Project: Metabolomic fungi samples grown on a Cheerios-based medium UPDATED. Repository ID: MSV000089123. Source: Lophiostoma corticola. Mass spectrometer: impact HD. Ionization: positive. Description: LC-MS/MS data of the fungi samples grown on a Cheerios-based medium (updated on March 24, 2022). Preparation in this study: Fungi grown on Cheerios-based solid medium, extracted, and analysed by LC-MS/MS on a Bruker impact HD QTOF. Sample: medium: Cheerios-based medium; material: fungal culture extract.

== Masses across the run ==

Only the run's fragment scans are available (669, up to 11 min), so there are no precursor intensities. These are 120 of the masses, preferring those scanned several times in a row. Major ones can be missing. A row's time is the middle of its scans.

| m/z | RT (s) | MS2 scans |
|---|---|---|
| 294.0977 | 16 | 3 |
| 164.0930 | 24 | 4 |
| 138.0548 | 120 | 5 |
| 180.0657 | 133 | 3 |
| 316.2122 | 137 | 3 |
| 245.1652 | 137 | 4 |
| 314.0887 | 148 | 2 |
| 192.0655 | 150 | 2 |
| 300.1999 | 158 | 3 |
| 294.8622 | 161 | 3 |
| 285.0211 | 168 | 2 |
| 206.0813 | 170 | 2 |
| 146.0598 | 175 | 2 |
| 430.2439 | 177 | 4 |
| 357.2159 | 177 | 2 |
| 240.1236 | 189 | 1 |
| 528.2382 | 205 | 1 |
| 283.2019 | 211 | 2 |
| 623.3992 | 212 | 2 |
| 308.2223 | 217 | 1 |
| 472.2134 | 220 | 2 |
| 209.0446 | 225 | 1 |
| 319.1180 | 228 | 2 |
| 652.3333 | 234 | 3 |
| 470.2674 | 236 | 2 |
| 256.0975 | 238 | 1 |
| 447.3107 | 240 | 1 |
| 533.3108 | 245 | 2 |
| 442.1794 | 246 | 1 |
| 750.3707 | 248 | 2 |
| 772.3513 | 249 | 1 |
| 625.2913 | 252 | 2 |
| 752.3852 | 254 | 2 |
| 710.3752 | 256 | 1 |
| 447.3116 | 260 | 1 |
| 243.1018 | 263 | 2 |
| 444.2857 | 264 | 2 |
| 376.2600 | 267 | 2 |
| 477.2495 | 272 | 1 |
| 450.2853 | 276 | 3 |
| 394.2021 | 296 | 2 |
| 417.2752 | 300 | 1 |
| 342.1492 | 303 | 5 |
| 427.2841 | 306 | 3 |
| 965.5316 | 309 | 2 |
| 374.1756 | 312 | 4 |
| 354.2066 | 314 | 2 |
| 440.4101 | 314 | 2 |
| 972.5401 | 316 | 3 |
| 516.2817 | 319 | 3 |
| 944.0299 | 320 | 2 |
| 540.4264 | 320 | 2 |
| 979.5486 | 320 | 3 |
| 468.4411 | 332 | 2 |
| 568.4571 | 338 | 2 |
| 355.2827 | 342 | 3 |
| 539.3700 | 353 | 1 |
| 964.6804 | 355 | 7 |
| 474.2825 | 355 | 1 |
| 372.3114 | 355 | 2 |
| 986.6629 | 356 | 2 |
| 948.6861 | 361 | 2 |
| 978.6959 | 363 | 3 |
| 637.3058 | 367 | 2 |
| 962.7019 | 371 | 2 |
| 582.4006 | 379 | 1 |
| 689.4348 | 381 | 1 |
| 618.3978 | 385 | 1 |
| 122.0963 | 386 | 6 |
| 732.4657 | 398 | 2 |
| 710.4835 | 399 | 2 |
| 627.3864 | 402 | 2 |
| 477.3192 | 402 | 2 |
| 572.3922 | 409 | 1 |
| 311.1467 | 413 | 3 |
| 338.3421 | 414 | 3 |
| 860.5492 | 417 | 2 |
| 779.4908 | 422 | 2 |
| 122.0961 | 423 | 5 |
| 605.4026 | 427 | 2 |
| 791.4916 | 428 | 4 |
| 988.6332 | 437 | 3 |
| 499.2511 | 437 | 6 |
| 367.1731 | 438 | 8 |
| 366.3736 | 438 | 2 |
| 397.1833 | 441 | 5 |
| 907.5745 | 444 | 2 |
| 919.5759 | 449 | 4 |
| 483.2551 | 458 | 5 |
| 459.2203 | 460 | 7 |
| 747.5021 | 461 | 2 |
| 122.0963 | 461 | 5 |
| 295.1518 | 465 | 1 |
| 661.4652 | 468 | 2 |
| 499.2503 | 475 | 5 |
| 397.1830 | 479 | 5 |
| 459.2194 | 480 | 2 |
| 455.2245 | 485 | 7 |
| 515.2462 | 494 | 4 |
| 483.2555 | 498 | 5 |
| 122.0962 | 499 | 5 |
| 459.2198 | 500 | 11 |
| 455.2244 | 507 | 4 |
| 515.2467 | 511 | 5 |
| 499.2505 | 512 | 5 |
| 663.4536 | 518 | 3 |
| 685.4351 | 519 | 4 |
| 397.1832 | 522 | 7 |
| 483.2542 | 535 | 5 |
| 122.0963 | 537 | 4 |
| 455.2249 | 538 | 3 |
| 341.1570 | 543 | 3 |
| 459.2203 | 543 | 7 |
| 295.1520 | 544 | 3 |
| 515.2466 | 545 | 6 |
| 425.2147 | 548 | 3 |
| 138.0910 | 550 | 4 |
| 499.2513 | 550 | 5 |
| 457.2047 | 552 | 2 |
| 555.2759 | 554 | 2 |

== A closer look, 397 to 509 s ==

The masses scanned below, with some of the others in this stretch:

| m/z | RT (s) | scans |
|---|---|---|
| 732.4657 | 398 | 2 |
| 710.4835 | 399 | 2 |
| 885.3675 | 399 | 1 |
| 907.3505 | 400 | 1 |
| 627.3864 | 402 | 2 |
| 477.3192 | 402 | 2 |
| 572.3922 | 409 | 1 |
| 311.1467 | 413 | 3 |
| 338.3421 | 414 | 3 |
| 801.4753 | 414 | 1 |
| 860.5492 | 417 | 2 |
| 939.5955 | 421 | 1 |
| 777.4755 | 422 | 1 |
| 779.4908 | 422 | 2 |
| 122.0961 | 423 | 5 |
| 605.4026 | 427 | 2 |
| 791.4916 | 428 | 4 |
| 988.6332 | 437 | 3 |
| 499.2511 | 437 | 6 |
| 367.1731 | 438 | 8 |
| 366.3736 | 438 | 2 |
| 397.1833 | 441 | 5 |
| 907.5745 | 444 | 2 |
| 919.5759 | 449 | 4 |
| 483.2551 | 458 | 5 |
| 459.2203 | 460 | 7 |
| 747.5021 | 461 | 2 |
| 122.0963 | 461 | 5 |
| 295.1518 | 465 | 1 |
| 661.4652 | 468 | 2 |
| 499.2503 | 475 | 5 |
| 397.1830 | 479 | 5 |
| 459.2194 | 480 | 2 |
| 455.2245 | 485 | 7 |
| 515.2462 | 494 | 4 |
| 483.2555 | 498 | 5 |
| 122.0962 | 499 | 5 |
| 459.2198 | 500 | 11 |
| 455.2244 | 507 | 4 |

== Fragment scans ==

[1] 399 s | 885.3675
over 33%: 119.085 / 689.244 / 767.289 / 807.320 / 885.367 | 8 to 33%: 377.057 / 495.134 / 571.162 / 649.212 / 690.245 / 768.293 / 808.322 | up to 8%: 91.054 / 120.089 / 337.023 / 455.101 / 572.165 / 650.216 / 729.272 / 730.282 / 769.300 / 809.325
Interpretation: [M+H]+ of C53H58O8P2; best candidate, uncertain: CC(C)(c1ccccc1)c1ccc(OP2(=O)OCC3(CO2)COP(=O)(Oc2ccc(C(C)(C)c4ccccc4)cc2C(C)(C)c2ccccc2)OC3)c(C(C)(C)c2ccccc2)c1.
Assigned peaks:
  885.367 = C53H59O8P2+ (precursor)
  807.320 = C47H53O8P2+ (C6H6 lost)
  769.300 = C51H47O3P2+
  768.293 = C51H46O3P2+•
  767.289 = C44H49O8P2+
  729.272 = C41H47O8P2+
  455.101 = C20H25O8P2+
  377.057 = C21H14O5P+
  337.023 = C11H15O8P2+
  119.085 = C9H11+
  91.054 = C7H7+
Chance of each structure for C53H58O8P2 [M+H]+:
  0.55 CC(C)(c1ccccc1)c1ccc(OP2(=O)OCC3(CO2)COP(=O)(Oc2ccc(C(C)(C)c4ccccc4)cc2C(C)(C)c2ccccc2)OC3)c(C(C)(C)c2ccccc2)c1
  0.45 not listed

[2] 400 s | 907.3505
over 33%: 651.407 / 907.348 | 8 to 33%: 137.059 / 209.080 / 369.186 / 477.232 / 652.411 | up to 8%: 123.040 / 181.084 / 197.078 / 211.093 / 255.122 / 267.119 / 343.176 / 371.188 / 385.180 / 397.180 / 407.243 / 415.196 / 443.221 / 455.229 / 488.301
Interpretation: Appears at about the same time as scan 1, and the two masses fit one molecule, C53H58O8P2, as [M+H]+ there and [M+Na]+ here. Without that clue: Formula: undetermined. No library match.

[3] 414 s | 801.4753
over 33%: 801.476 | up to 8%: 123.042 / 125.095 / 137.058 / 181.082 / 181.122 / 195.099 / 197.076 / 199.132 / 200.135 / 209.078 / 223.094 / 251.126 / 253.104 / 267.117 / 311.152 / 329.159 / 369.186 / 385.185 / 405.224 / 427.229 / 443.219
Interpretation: C43H70NaO12+; most likely C43H70O12 as [M+Na]+. No structure assigned. Another ion of the same compound would help confirm this.
Assigned peaks:
  801.476 = C43H70NaO12+ (precursor)
  405.224 = C21H34NaO6+
  369.186 = C26H25O2+
  329.159 = C16H25O7+
  267.117 = C21H15+
  253.104 = C11H18NaO5+
  251.126 = C12H20NaO4+
  223.094 = C10H16NaO4+
  209.078 = C9H14NaO4+
  199.132 = C11H19O3+
  195.099 = C9H16NaO3+
  181.122 = C11H17O2+
  125.095 = C8H13O+

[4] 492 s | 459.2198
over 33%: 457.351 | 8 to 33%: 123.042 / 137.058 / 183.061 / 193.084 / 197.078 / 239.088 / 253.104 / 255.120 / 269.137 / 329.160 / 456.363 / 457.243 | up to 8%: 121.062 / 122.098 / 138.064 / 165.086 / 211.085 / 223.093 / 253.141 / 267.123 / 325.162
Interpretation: Probably not a sample metabolite as such: magnesium adduct ion, MgC16H38N3O8Cl+.

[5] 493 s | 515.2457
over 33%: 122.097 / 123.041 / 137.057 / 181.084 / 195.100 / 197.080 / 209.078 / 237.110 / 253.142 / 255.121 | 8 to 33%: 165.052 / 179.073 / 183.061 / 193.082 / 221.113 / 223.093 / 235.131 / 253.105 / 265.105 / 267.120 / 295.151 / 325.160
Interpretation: Ion formula probably C23H40NaO11+. A better scan would help confirm this.
Assigned peaks:
  295.151 = C14H24NaO5+
  267.120 = C12H20NaO5+
  265.105 = C12H18NaO5+
  255.121 = C11H20NaO5+
  253.142 = C12H22NaO4+
  253.105 = C11H18NaO5+
  237.110 = C11H18NaO4+
  235.131 = C12H20NaO3+
  209.078 = C9H14NaO4+
  197.080 = C8H14NaO4+
  181.084 = C8H14NaO3+
  165.052 = C7H10NaO3+

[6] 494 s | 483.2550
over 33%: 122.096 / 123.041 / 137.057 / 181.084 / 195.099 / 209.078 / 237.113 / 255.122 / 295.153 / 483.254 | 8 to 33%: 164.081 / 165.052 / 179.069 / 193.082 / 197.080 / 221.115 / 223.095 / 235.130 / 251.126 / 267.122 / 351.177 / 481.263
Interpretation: Ion formula probably C23H40NaO9+. A better scan would help confirm this.
Assigned peaks:
  483.254 = C23H40NaO9+ (precursor)
  351.177 = C17H28NaO6+
  295.153 = C14H24NaO5+
  267.122 = C14H19O5+
  251.126 = C12H20NaO4+
  235.130 = C12H20NaO3+
  223.095 = C10H16NaO4+
  221.115 = C11H18NaO3+
  209.078 = C9H14NaO4+
  195.099 = C9H16NaO3+
  181.084 = C8H14NaO3+
  179.069 = C10H11O3+
  165.052 = C7H10NaO3+

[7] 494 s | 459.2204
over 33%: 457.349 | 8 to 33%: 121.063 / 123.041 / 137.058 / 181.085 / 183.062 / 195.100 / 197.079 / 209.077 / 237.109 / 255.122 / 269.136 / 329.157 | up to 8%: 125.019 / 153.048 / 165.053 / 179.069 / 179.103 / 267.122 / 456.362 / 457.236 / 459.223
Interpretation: Probably not a sample metabolite as such: magnesium adduct ion, MgC16H38N3O8Cl+.

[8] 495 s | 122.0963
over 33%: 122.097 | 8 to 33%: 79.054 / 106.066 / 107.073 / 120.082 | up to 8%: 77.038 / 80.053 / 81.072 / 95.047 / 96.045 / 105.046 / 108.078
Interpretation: C8H12N+; most likely C8H11N as [M+H]+. No structure assigned. Likely class: Pyridines and derivatives. A better scan would help confirm this.
Assigned peaks:
  122.097 = C8H12N+ (precursor)
  107.073 = C7H9N+•
  106.066 = C7H8N+ (CH4 lost)
  79.054 = C6H7+ (C2H5N lost)
  77.038 = C6H5+ (C2H7N lost)
Chance of each structure for C8H11N [M+H]+:
  0.35 2,4,6-Trimethylpyridine, Cc1cc(C)nc(C)c1
  0.04 2,3,6-trimethylpyridine, Cc1ccc(C)c(C)n1
  0.61 not listed

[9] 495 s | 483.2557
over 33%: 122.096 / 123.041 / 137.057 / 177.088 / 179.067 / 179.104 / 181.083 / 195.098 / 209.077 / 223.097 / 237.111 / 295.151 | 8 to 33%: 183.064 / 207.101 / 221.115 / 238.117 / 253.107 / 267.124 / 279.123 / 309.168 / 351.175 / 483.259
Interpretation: Ion formula probably C23H40NaO9+. A better scan would help confirm this.
Assigned peaks:
  483.259 = C23H40NaO9+ (precursor)
  309.168 = C15H26NaO5+
  295.151 = C14H24NaO5+
  267.124 = C14H19O5+
  253.107 = C13H17O5+
  237.111 = C11H18NaO4+
  223.097 = C12H15O4+
  221.115 = C11H18NaO3+
  207.101 = C12H15O3+
  183.064 = C7H12NaO4+
  181.083 = C8H14NaO3+
  179.104 = C9H16NaO2+
  177.088 = C9H14NaO2+

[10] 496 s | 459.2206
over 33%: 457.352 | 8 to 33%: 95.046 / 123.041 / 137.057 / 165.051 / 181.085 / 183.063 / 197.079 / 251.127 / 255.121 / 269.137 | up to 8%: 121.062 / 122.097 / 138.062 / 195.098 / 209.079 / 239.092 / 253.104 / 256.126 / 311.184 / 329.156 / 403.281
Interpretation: Probably not a sample metabolite as such: magnesium adduct ion, MgC16H38N3O8Cl+.

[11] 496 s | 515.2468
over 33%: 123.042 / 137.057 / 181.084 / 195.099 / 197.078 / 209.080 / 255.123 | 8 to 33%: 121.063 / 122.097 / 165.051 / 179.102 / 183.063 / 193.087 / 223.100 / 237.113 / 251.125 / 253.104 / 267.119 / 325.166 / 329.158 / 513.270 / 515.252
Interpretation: Ion formula probably C23H40NaO11+. A better scan would help confirm this.
Assigned peaks:
  515.252 = C23H40NaO11+ (precursor)
  329.158 = C14H26NaO7+
  325.166 = C17H25O6+
  255.123 = C13H19O5+
  253.104 = C11H18NaO5+
  251.125 = C12H20NaO4+
  237.113 = C13H17O4+
  197.078 = C8H14NaO4+
  195.099 = C9H16NaO3+
  193.087 = C11H13O3+
  183.063 = C7H12NaO4+
  181.084 = C8H14NaO3+
  165.051 = C7H10NaO3+
  121.063 = C6H10NaO+

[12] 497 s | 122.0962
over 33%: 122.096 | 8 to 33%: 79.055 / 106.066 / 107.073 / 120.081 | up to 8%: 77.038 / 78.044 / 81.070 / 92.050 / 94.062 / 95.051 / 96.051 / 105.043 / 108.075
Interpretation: C8H12N+; most likely C8H11N as [M+H]+. No structure assigned.
Assigned peaks:
  122.096 = C8H12N+ (precursor)
  107.073 = C7H9N+•
  106.066 = C7H8N+ (CH4 lost)
  92.050 = C6H6N+ (C2H6 lost)
  81.070 = C6H9+ (C2H3N lost)
  79.055 = C6H7+ (C2H5N lost)
  77.038 = C6H5+ (C2H7N lost)
Chance of each structure for C8H11N [M+H]+:
  0.21 2,4,6-Trimethylpyridine, Cc1cc(C)nc(C)c1
  0.04 3,5-Xylidine, Cc1cc(C)cc(N)c1
  0.03 2,3-Xylidine, Cc1cccc(N)c1C
  0.03 2,4-Dimethylaniline, Cc1ccc(N)c(C)c1
  0.69 not listed

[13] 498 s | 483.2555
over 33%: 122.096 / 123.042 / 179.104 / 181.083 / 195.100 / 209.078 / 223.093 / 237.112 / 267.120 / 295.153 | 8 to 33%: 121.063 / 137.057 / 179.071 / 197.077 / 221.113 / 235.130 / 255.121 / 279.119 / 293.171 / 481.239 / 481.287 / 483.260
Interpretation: Ion formula probably C23H40NaO9+. A better scan would help confirm this.
Assigned peaks:
  483.260 = C23H40NaO9+ (precursor)
  279.119 = C13H20NaO5+
  267.120 = C12H20NaO5+
  255.121 = C11H20NaO5+
  237.112 = C13H17O4+
  235.130 = C12H20NaO3+
  209.078 = C9H14NaO4+
  195.100 = C9H16NaO3+
  181.083 = C8H14NaO3+
  179.104 = C9H16NaO2+
  179.071 = C10H11O3+
  121.063 = C6H10NaO+

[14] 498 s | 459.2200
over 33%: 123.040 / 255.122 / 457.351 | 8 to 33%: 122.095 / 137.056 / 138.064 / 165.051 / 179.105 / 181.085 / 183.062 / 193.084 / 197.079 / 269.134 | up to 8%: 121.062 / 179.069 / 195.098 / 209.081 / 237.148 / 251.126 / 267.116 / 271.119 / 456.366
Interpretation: Probably not a sample metabolite as such: magnesium adduct ion, MgC16H38N3O8Cl+.

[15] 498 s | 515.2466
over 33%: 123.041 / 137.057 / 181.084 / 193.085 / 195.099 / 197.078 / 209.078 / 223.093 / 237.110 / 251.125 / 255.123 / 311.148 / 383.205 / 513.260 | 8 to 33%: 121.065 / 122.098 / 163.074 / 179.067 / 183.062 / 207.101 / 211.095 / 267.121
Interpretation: Ion formula probably C23H40NaO11+. A better scan would help confirm this.
Assigned peaks:
  383.205 = C18H32NaO7+
  311.148 = C14H24NaO6+
  267.121 = C12H20NaO5+
  255.123 = C13H19O5+
  251.125 = C12H20NaO4+
  237.110 = C11H18NaO4+
  211.095 = C9H16NaO4+
  209.078 = C9H14NaO4+
  207.101 = C12H15O3+
  197.078 = C8H14NaO4+
  195.099 = C9H16NaO3+
  193.085 = C11H13O3+
  183.062 = C7H12NaO4+
  181.084 = C8H14NaO3+
  179.067 = C8H12NaO3+
  121.065 = C8H9O+

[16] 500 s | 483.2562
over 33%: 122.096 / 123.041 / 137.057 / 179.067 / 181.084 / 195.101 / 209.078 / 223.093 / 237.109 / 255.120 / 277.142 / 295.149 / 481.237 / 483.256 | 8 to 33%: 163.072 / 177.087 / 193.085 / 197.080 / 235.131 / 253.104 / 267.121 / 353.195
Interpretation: Ion formula probably C23H40NaO9+. A better scan would help confirm this.
Assigned peaks:
  483.256 = C23H40NaO9+ (precursor)
  277.142 = C14H22NaO4+
  267.121 = C12H20NaO5+
  255.120 = C11H20NaO5+
  253.104 = C11H18NaO5+
  235.131 = C12H20NaO3+
  209.078 = C9H14NaO4+
  197.080 = C10H13O4+
  181.084 = C8H14NaO3+
  163.072 = C8H12NaO2+

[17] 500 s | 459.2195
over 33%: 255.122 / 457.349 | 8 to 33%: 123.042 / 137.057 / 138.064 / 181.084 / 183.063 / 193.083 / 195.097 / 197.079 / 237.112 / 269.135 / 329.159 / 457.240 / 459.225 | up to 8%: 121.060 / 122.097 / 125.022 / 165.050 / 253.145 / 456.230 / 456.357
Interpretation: Probably not a sample metabolite as such: magnesium adduct ion, MgC16H38N3O8Cl+.

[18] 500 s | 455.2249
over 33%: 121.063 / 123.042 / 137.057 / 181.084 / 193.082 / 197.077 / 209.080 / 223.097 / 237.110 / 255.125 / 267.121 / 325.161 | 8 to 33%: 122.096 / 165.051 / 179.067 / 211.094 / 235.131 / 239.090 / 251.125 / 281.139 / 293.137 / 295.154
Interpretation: C21H36NaO9+; most likely C21H36O9 as [M+Na]+. No structure assigned. A better scan would help confirm this.
Assigned peaks:
  325.161 = C15H26NaO6+
  295.154 = C16H23O5+
  281.139 = C15H21O5+
  267.121 = C12H20NaO5+
  251.125 = C12H20NaO4+
  239.090 = C10H16NaO5+
  237.110 = C11H18NaO4+
  235.131 = C12H20NaO3+
  223.097 = C12H15O4+
  211.094 = C9H16NaO4+
  209.080 = C11H13O4+
  181.084 = C8H14NaO3+
  165.051 = C7H10NaO3+
  121.063 = C6H10NaO+

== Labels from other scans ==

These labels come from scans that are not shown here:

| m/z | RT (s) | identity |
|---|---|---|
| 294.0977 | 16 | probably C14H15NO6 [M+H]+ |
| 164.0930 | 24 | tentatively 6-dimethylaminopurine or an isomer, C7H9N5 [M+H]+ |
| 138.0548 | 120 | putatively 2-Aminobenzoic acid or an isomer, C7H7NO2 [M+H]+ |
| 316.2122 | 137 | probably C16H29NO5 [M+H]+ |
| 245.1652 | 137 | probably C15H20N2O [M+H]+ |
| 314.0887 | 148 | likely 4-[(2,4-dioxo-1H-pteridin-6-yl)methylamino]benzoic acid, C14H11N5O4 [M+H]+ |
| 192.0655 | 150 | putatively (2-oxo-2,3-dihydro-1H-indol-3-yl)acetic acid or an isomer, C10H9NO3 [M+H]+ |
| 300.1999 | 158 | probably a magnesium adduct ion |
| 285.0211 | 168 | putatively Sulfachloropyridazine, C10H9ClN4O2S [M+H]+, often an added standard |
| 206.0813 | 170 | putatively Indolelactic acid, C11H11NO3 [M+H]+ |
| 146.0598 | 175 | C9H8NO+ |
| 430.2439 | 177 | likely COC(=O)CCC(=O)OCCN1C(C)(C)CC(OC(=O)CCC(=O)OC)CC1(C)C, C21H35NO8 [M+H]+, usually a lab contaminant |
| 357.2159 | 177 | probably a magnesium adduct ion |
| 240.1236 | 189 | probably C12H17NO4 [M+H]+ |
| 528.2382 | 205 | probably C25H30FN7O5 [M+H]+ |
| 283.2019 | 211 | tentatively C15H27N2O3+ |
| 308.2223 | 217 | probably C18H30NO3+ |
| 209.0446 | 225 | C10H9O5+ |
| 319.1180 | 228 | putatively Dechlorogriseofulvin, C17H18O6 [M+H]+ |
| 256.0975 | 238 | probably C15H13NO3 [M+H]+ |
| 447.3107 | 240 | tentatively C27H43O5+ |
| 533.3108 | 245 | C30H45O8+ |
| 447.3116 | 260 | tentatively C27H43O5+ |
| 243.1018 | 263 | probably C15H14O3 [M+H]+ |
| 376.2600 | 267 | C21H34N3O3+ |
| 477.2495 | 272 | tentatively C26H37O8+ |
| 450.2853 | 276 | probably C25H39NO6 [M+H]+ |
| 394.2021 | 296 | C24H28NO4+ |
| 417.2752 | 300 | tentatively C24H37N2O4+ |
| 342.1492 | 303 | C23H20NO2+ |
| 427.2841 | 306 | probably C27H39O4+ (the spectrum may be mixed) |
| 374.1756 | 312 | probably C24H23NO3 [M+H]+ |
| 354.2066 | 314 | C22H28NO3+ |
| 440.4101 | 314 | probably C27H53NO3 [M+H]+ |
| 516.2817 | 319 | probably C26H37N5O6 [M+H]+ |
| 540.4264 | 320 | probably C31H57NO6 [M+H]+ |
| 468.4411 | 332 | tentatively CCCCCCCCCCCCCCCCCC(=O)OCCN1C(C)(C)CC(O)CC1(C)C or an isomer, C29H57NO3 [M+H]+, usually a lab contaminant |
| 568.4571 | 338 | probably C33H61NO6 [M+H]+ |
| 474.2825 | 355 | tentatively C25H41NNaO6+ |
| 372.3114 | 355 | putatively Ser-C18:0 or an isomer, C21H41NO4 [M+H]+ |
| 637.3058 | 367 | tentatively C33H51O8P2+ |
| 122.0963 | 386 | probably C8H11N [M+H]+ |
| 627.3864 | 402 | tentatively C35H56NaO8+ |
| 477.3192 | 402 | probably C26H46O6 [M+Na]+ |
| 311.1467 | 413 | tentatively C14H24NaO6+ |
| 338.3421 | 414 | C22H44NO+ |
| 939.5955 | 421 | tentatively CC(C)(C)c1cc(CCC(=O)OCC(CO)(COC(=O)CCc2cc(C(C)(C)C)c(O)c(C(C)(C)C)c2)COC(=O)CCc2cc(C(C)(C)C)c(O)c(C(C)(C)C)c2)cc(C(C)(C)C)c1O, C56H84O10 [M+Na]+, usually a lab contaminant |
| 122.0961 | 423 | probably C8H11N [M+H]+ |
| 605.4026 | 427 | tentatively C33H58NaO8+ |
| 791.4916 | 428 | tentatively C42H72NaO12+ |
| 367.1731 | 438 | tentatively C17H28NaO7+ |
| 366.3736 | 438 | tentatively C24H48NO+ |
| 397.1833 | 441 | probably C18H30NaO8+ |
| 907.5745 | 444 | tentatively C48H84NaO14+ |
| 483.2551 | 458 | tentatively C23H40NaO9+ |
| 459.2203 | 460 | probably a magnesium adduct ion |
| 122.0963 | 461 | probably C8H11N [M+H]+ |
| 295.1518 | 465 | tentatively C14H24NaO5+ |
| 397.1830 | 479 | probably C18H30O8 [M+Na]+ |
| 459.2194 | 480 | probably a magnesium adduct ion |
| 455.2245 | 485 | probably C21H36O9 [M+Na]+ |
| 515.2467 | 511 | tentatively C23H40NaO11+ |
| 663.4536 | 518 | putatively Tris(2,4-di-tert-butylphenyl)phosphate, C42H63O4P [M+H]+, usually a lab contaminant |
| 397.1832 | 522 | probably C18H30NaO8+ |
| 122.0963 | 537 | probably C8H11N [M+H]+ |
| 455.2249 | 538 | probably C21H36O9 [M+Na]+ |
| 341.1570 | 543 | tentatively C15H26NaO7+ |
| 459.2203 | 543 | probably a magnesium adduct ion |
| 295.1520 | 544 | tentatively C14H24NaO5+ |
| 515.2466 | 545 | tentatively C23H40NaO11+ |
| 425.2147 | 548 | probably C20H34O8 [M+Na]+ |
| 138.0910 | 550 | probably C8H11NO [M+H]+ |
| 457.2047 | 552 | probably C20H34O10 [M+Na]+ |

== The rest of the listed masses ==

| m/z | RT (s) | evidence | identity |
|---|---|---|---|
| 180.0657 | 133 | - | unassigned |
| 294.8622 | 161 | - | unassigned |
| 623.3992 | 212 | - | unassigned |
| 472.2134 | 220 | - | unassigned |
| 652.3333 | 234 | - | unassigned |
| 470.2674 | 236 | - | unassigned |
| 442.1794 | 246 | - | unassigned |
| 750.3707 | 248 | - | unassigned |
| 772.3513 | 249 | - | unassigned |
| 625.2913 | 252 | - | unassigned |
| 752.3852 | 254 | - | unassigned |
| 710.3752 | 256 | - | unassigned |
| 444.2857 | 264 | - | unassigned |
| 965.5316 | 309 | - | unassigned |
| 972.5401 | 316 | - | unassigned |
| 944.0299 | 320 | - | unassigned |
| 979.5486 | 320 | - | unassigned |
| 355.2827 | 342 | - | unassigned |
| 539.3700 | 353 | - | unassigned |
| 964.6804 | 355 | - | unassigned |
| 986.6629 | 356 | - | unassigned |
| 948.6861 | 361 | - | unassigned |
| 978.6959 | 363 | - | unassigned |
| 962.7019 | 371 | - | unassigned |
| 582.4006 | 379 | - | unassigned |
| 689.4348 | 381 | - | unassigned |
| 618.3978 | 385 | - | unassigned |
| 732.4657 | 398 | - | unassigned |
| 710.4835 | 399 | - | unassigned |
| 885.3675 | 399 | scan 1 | tentatively CC(C)(c1ccccc1)c1ccc(OP2(=O)OCC3(CO2)COP(=O)(Oc2ccc(C(C)(C)c4ccccc4)cc2C(C)(C)c2ccccc2)OC3)c(C(C)(C)c2ccccc2)c1, C53H58O8P2 [M+H]+, usually a lab contaminant |
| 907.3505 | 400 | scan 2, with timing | probably [M+Na]+ of the molecule that gives 885.3675 (C53H58O8P2), usually a lab contaminant |
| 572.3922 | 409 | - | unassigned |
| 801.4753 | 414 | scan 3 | probably C43H70O12 [M+Na]+ |
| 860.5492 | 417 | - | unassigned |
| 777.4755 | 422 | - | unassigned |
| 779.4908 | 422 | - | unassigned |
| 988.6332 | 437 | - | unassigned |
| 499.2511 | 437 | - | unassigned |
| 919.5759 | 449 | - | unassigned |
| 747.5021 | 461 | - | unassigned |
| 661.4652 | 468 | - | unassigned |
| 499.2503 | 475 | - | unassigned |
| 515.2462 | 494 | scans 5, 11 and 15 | tentatively C23H40NaO11+ |
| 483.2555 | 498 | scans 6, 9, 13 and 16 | tentatively C23H40NaO9+ |
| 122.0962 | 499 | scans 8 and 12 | probably C8H11N [M+H]+ |
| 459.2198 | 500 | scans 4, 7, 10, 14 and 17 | probably a magnesium adduct ion |
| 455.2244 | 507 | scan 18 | probably C21H36O9 [M+Na]+ |
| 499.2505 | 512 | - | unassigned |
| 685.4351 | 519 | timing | probably [M+Na]+ of the molecule that gives 663.4536 (putatively Tris(2,4-di-tert-butylphenyl)phosphate), usually a lab contaminant |
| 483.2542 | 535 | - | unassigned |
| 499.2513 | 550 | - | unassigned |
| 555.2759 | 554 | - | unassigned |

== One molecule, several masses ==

- At 399 s, 2 masses probably come from one molecule, tentatively CC(C)(c1ccccc1)c1ccc(OP2(=O)OCC3(CO2)COP(=O)(Oc2ccc(C(C)(C)c4ccccc4)cc2C(C)(C)c2ccccc2)OC3)c(C(C)(C)c2ccccc2)c1 (C53H58O8P2), usually a lab contaminant: 885.3675 [M+H]+ and 907.3505 [M+Na]+.
- At 518 s, 2 masses probably come from one molecule, putatively Tris(2,4-di-tert-butylphenyl)phosphate (C42H63O4P), usually a lab contaminant: 663.4536 [M+H]+ and 685.4351 [M+Na]+.